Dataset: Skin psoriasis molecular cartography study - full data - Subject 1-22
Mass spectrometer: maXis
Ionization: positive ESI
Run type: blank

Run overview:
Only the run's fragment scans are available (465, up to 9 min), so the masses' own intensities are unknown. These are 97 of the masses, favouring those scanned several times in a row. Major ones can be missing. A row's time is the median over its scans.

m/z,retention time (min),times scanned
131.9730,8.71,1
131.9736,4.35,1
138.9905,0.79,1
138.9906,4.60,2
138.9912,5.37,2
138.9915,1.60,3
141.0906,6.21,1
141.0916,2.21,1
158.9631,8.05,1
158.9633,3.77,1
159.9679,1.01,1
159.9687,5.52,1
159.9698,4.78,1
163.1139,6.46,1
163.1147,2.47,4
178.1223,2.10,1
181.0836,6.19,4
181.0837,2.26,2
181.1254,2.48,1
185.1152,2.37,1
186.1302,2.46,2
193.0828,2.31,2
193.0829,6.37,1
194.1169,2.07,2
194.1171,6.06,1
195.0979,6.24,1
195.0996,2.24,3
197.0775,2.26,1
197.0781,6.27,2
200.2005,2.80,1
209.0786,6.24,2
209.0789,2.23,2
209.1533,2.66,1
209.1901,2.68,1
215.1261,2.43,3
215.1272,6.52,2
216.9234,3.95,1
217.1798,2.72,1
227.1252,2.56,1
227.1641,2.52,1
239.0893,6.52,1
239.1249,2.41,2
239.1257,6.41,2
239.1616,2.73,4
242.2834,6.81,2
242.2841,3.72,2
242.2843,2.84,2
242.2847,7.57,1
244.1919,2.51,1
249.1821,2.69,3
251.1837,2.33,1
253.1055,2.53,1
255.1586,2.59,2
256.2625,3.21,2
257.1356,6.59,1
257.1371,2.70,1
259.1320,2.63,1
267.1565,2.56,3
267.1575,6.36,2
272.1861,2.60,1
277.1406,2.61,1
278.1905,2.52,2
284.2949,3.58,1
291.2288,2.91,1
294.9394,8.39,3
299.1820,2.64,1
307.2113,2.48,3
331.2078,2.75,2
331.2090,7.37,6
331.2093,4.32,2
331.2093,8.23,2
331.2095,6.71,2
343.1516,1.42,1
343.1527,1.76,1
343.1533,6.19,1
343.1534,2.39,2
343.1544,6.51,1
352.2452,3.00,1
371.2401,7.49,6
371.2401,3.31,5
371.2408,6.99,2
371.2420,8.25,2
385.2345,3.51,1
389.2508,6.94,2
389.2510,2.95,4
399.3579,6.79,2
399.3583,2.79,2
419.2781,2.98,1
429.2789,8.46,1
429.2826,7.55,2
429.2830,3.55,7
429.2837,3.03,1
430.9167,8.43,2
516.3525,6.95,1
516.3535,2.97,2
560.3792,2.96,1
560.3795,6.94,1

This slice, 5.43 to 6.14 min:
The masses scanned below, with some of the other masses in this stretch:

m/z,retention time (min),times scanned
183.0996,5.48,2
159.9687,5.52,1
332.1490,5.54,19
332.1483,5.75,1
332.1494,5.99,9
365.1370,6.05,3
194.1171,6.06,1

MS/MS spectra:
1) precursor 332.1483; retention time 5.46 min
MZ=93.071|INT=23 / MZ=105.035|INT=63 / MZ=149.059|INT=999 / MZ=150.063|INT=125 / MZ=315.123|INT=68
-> Composition C18H22NO5+; not identified further. This scan alone may not settle the call. Estimated probability 0.91.
Assigned peaks:
- m/z 315.123 C18H19O5+ (loss of NH3)
- m/z 149.059 C9H9O2+ (loss of C9H13NO3)

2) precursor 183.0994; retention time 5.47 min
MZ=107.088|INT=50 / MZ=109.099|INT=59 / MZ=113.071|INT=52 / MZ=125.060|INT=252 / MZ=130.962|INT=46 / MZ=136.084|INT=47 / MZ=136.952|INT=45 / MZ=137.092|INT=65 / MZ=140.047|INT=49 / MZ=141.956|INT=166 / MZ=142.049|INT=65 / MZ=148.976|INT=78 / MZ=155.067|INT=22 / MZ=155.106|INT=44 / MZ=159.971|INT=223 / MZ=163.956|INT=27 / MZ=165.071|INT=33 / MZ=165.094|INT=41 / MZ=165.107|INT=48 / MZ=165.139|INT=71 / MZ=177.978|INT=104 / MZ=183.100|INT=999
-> Losses from the precursor: CO to 155.106, C2H2O3 to 109.099. Small ions: 113.071 C5H9N2O+. Formula: undetermined. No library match.

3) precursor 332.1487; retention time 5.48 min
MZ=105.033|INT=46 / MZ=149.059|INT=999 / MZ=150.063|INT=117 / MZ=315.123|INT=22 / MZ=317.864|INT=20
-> Best ion formula, uncertain: C18H22NO5+. This scan alone may not settle the call. Estimated probability 0.85.
Assigned peaks:
- m/z 149.059 C9H9O2+ (loss of C9H13NO3)
- m/z 105.033 C7H5O+

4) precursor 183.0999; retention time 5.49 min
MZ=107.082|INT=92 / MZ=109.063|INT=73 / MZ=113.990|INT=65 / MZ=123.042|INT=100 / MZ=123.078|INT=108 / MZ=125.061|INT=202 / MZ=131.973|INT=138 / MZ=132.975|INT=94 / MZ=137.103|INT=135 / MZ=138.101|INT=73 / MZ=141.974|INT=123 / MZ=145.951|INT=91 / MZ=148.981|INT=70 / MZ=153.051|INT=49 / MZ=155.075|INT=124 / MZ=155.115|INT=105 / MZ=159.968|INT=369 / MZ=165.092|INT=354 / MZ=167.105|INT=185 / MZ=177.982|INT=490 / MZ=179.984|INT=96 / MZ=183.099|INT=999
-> Small ions: 125.061 C7H9O2+. Formula: undetermined. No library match.

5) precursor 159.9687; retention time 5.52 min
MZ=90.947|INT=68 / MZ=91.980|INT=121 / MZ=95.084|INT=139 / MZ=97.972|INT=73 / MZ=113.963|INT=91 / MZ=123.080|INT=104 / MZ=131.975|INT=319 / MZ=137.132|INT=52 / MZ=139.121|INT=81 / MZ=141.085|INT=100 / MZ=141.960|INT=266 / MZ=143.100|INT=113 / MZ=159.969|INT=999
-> Best ion formula, uncertain: C4H2NO4S+. This spectrum alone may not be enough to confirm it. Estimated probability 0.54.
Assigned peaks:
- m/z 159.969 precursor
- m/z 141.960 C4NO3S+ (loss of H2O)
- m/z 131.975 C3H2NO3S+ (loss of CO)
- m/z 113.963 C3NO2S+ (loss of CH2O2)

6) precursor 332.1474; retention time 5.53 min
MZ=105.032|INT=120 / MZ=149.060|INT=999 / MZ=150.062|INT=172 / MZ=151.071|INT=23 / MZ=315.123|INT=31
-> Best ion formula, uncertain: C18H22NO5+. This scan alone may not settle the call. Estimated probability 0.85.
Assigned peaks:
- m/z 149.060 C9H9O2+ (loss of C9H13NO3)
- m/z 105.032 C7H5O+

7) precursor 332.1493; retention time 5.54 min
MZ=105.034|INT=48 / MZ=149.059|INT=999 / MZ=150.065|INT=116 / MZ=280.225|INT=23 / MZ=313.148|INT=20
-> Best ion formula, uncertain: C18H22NO5+. This scan alone may not settle the call. Estimated probability 0.88.
Assigned peaks:
- m/z 149.059 C9H9O2+ (loss of C9H13NO3)
- m/z 105.034 C7H5O+

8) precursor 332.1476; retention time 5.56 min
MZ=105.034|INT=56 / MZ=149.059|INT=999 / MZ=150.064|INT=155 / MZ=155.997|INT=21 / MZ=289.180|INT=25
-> Best ion formula, uncertain: C18H22NO5+. This scan alone may not settle the call. Estimated probability 0.83.
Assigned peaks:
- m/z 149.059 C9H9O2+ (loss of C9H13NO3)
- m/z 105.034 C7H5O+

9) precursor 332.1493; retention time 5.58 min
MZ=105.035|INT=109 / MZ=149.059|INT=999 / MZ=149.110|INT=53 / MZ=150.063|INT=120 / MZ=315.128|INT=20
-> Best ion formula, uncertain: C18H22NO5+. This scan alone may not settle the call. Estimated probability 0.85.
Assigned peaks:
- m/z 149.059 C9H9O2+ (loss of C9H13NO3)
- m/z 105.035 C7H5O+

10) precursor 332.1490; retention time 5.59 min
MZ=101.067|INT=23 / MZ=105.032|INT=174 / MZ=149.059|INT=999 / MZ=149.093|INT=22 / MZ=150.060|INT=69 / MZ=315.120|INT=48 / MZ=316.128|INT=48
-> Best ion formula, uncertain: C18H22NO5+. This scan alone may not settle the call. Estimated probability 0.87.
Assigned peaks:
- m/z 149.059 C9H9O2+ (loss of C9H13NO3)

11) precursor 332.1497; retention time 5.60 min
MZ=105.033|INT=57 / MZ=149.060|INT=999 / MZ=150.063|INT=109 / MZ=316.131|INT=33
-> [M+NH4]+ of C18H18O5; probably Diethylene glycol dibenzoate, O=C(OCCOCCOC(=O)c1ccccc1)c1ccccc1 or a near isomer. Estimated probability 0.89. Likely class: Benzene and substituted derivatives.
Candidates for C18H18O5 [M+NH4]+, with the chance of each:
- Diethylene glycol dibenzoate, O=C(OCCOCCOC(=O)c1ccccc1)c1ccccc1: 0.49
- something else: 0.51
Assigned peaks:
- m/z 149.060 C9H9O2+ (loss of C9H13NO3)
- m/z 105.033 C7H5O+

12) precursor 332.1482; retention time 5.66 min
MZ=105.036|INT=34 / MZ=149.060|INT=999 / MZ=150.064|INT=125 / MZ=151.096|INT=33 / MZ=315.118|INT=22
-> [M+NH4]+ of C18H18O5; probably Diethylene glycol dibenzoate, O=C(OCCOCCOC(=O)c1ccccc1)c1ccccc1 or a near isomer. Estimated probability 0.88. Likely class: Benzene and substituted derivatives.
Candidates for C18H18O5 [M+NH4]+, with the chance of each:
- Diethylene glycol dibenzoate, O=C(OCCOCCOC(=O)c1ccccc1)c1ccccc1: 0.48
- something else: 0.52
Assigned peaks:
- m/z 149.060 C9H9O2+ (loss of C9H13NO3)

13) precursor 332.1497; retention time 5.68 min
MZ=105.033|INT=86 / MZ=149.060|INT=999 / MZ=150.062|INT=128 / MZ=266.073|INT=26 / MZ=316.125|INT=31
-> [M+NH4]+ of C18H18O5; probably Diethylene glycol dibenzoate, O=C(OCCOCCOC(=O)c1ccccc1)c1ccccc1 or a near isomer. Estimated probability 0.89. Likely class: Benzene and substituted derivatives.
Candidates for C18H18O5 [M+NH4]+, with the chance of each:
- Diethylene glycol dibenzoate, O=C(OCCOCCOC(=O)c1ccccc1)c1ccccc1: 0.49
- something else: 0.51
Assigned peaks:
- m/z 149.060 C9H9O2+ (loss of C9H13NO3)
- m/z 105.033 C7H5O+

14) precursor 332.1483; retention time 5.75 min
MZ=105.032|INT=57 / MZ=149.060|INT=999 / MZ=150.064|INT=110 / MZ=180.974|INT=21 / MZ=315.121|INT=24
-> Composition C18H22NO5+; not identified further. This scan alone may not settle the call. Estimated probability 0.90.
Assigned peaks:
- m/z 149.060 C9H9O2+ (loss of C9H13NO3)

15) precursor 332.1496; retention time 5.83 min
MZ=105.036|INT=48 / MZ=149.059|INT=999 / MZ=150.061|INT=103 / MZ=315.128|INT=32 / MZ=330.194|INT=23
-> Composition C18H22NO5+; not identified further. This scan alone may not settle the call. Estimated probability 0.91.
Assigned peaks:
- m/z 149.059 C9H9O2+ (loss of C9H13NO3)

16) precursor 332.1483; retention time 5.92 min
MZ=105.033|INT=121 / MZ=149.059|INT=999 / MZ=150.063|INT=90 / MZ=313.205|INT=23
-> Composition C18H22NO5+; not identified further. This scan alone may not settle the call. Estimated probability 0.92.
Assigned peaks:
- m/z 149.059 C9H9O2+ (loss of C9H13NO3)
- m/z 105.033 C7H5O+

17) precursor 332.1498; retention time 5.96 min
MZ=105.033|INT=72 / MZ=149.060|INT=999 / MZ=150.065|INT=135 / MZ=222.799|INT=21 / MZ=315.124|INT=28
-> [M+NH4]+ of C18H18O5; probably Diethylene glycol dibenzoate, O=C(OCCOCCOC(=O)c1ccccc1)c1ccccc1 or a near isomer. Estimated probability 0.89. Likely class: Benzene and substituted derivatives.
Candidates for C18H18O5 [M+NH4]+, with the chance of each:
- Diethylene glycol dibenzoate, O=C(OCCOCCOC(=O)c1ccccc1)c1ccccc1: 0.48
- something else: 0.52
Assigned peaks:
- m/z 149.060 C9H9O2+ (loss of C9H13NO3)
- m/z 105.033 C7H5O+

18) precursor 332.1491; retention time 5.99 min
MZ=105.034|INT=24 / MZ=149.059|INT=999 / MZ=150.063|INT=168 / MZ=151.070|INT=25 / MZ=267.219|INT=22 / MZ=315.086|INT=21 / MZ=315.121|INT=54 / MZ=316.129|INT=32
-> [M+NH4]+ of C18H18O5; probably Diethylene glycol dibenzoate, O=C(OCCOCCOC(=O)c1ccccc1)c1ccccc1 or a near isomer. Estimated probability 0.86. Likely class: Benzene and substituted derivatives.
Candidates for C18H18O5 [M+NH4]+, with the chance of each:
- Diethylene glycol dibenzoate, O=C(OCCOCCOC(=O)c1ccccc1)c1ccccc1: 0.47
- something else: 0.53
Assigned peaks:
- m/z 315.121 C18H19O5+ (loss of NH3)
- m/z 149.059 C9H9O2+ (loss of C9H13NO3)

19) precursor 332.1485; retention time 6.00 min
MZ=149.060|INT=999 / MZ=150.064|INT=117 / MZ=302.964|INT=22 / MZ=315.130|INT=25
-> Likely Diethylene glycol dibenzoate, O=C(OCCOCCOC(=O)c1ccccc1)c1ccccc1 (C18H18O5, [M+NH4]+). This scan alone may not settle the call. Estimated probability 0.73.
Candidates for C18H18O5 [M+NH4]+, with the chance of each:
- Diethylene glycol dibenzoate, O=C(OCCOCCOC(=O)c1ccccc1)c1ccccc1: 0.73
- something else: 0.27
Assigned peaks:
- m/z 149.060 C9H9O2+ (*CCOC(=O)c1ccccc1)

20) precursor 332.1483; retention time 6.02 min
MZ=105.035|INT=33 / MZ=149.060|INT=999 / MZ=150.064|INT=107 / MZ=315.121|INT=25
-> Likely Diethylene glycol dibenzoate, O=C(OCCOCCOC(=O)c1ccccc1)c1ccccc1 (C18H18O5, [M+NH4]+). This scan alone may not settle the call. Estimated probability 0.73.
Candidates for C18H18O5 [M+NH4]+, with the chance of each:
- Diethylene glycol dibenzoate, O=C(OCCOCCOC(=O)c1ccccc1)c1ccccc1: 0.73
- something else: 0.27
Assigned peaks:
- m/z 149.060 C9H9O2+ (*CCOC(=O)c1ccccc1)

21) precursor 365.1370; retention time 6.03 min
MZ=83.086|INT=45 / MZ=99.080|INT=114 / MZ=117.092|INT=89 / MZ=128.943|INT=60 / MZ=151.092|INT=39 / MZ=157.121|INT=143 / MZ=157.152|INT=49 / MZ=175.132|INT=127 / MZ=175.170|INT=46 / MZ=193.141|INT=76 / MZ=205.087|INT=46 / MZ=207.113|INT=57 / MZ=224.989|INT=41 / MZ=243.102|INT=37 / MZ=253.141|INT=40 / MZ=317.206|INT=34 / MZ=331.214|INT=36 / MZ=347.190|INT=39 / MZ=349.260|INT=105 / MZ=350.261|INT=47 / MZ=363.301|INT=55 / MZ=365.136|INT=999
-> Best ion formula, uncertain: C20H22NaO5+. This ion alone may not settle the call.

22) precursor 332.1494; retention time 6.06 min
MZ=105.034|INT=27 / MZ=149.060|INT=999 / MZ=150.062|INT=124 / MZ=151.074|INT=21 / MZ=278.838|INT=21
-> Composition C18H22NO5+; not identified further. This scan alone may not settle the call. Estimated probability 0.94.
Assigned peaks:
- m/z 149.060 C9H9O2+ (loss of C9H13NO3)

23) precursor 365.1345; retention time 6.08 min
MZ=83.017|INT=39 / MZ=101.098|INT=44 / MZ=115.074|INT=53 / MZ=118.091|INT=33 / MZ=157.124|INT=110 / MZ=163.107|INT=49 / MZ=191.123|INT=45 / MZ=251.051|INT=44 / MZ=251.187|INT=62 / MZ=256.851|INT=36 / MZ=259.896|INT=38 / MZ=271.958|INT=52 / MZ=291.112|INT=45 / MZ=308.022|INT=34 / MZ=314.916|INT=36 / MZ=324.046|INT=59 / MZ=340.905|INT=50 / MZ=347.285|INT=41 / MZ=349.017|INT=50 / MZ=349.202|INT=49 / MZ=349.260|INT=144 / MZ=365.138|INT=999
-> Composition C20H22NaO5+; not identified further. This ion alone may not settle the call.

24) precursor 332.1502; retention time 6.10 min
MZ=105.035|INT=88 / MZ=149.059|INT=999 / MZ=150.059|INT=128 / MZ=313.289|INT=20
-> Composition C18H22NO5+; not identified further. This scan alone may not settle the call. Estimated probability 0.92.
Assigned peaks:
- m/z 149.059 C9H9O2+ (loss of C9H13NO3)

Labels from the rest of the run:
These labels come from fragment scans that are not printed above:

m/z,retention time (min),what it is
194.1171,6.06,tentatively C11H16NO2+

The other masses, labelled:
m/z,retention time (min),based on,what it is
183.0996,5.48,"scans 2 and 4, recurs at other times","unlabelled (perhaps background, or a peak's tail)"
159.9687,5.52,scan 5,tentatively C4H2NO4S+
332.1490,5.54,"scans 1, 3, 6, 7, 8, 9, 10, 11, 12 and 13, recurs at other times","likely Diethylene glycol dibenzoate or an isomer, C18H18O5 [M+NH4]+, usually a lab contaminant (perhaps background, or a peak's tail)"
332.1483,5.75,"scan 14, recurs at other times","probably C18H22NO5+ (perhaps background, or a peak's tail)"
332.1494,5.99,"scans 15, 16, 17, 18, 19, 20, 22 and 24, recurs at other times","likely Diethylene glycol dibenzoate or an isomer, C18H18O5 [M+NH4]+, usually a lab contaminant (perhaps background, or a peak's tail)"
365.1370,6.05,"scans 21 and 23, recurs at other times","tentatively C20H22NaO5+ (perhaps background, or a peak's tail)"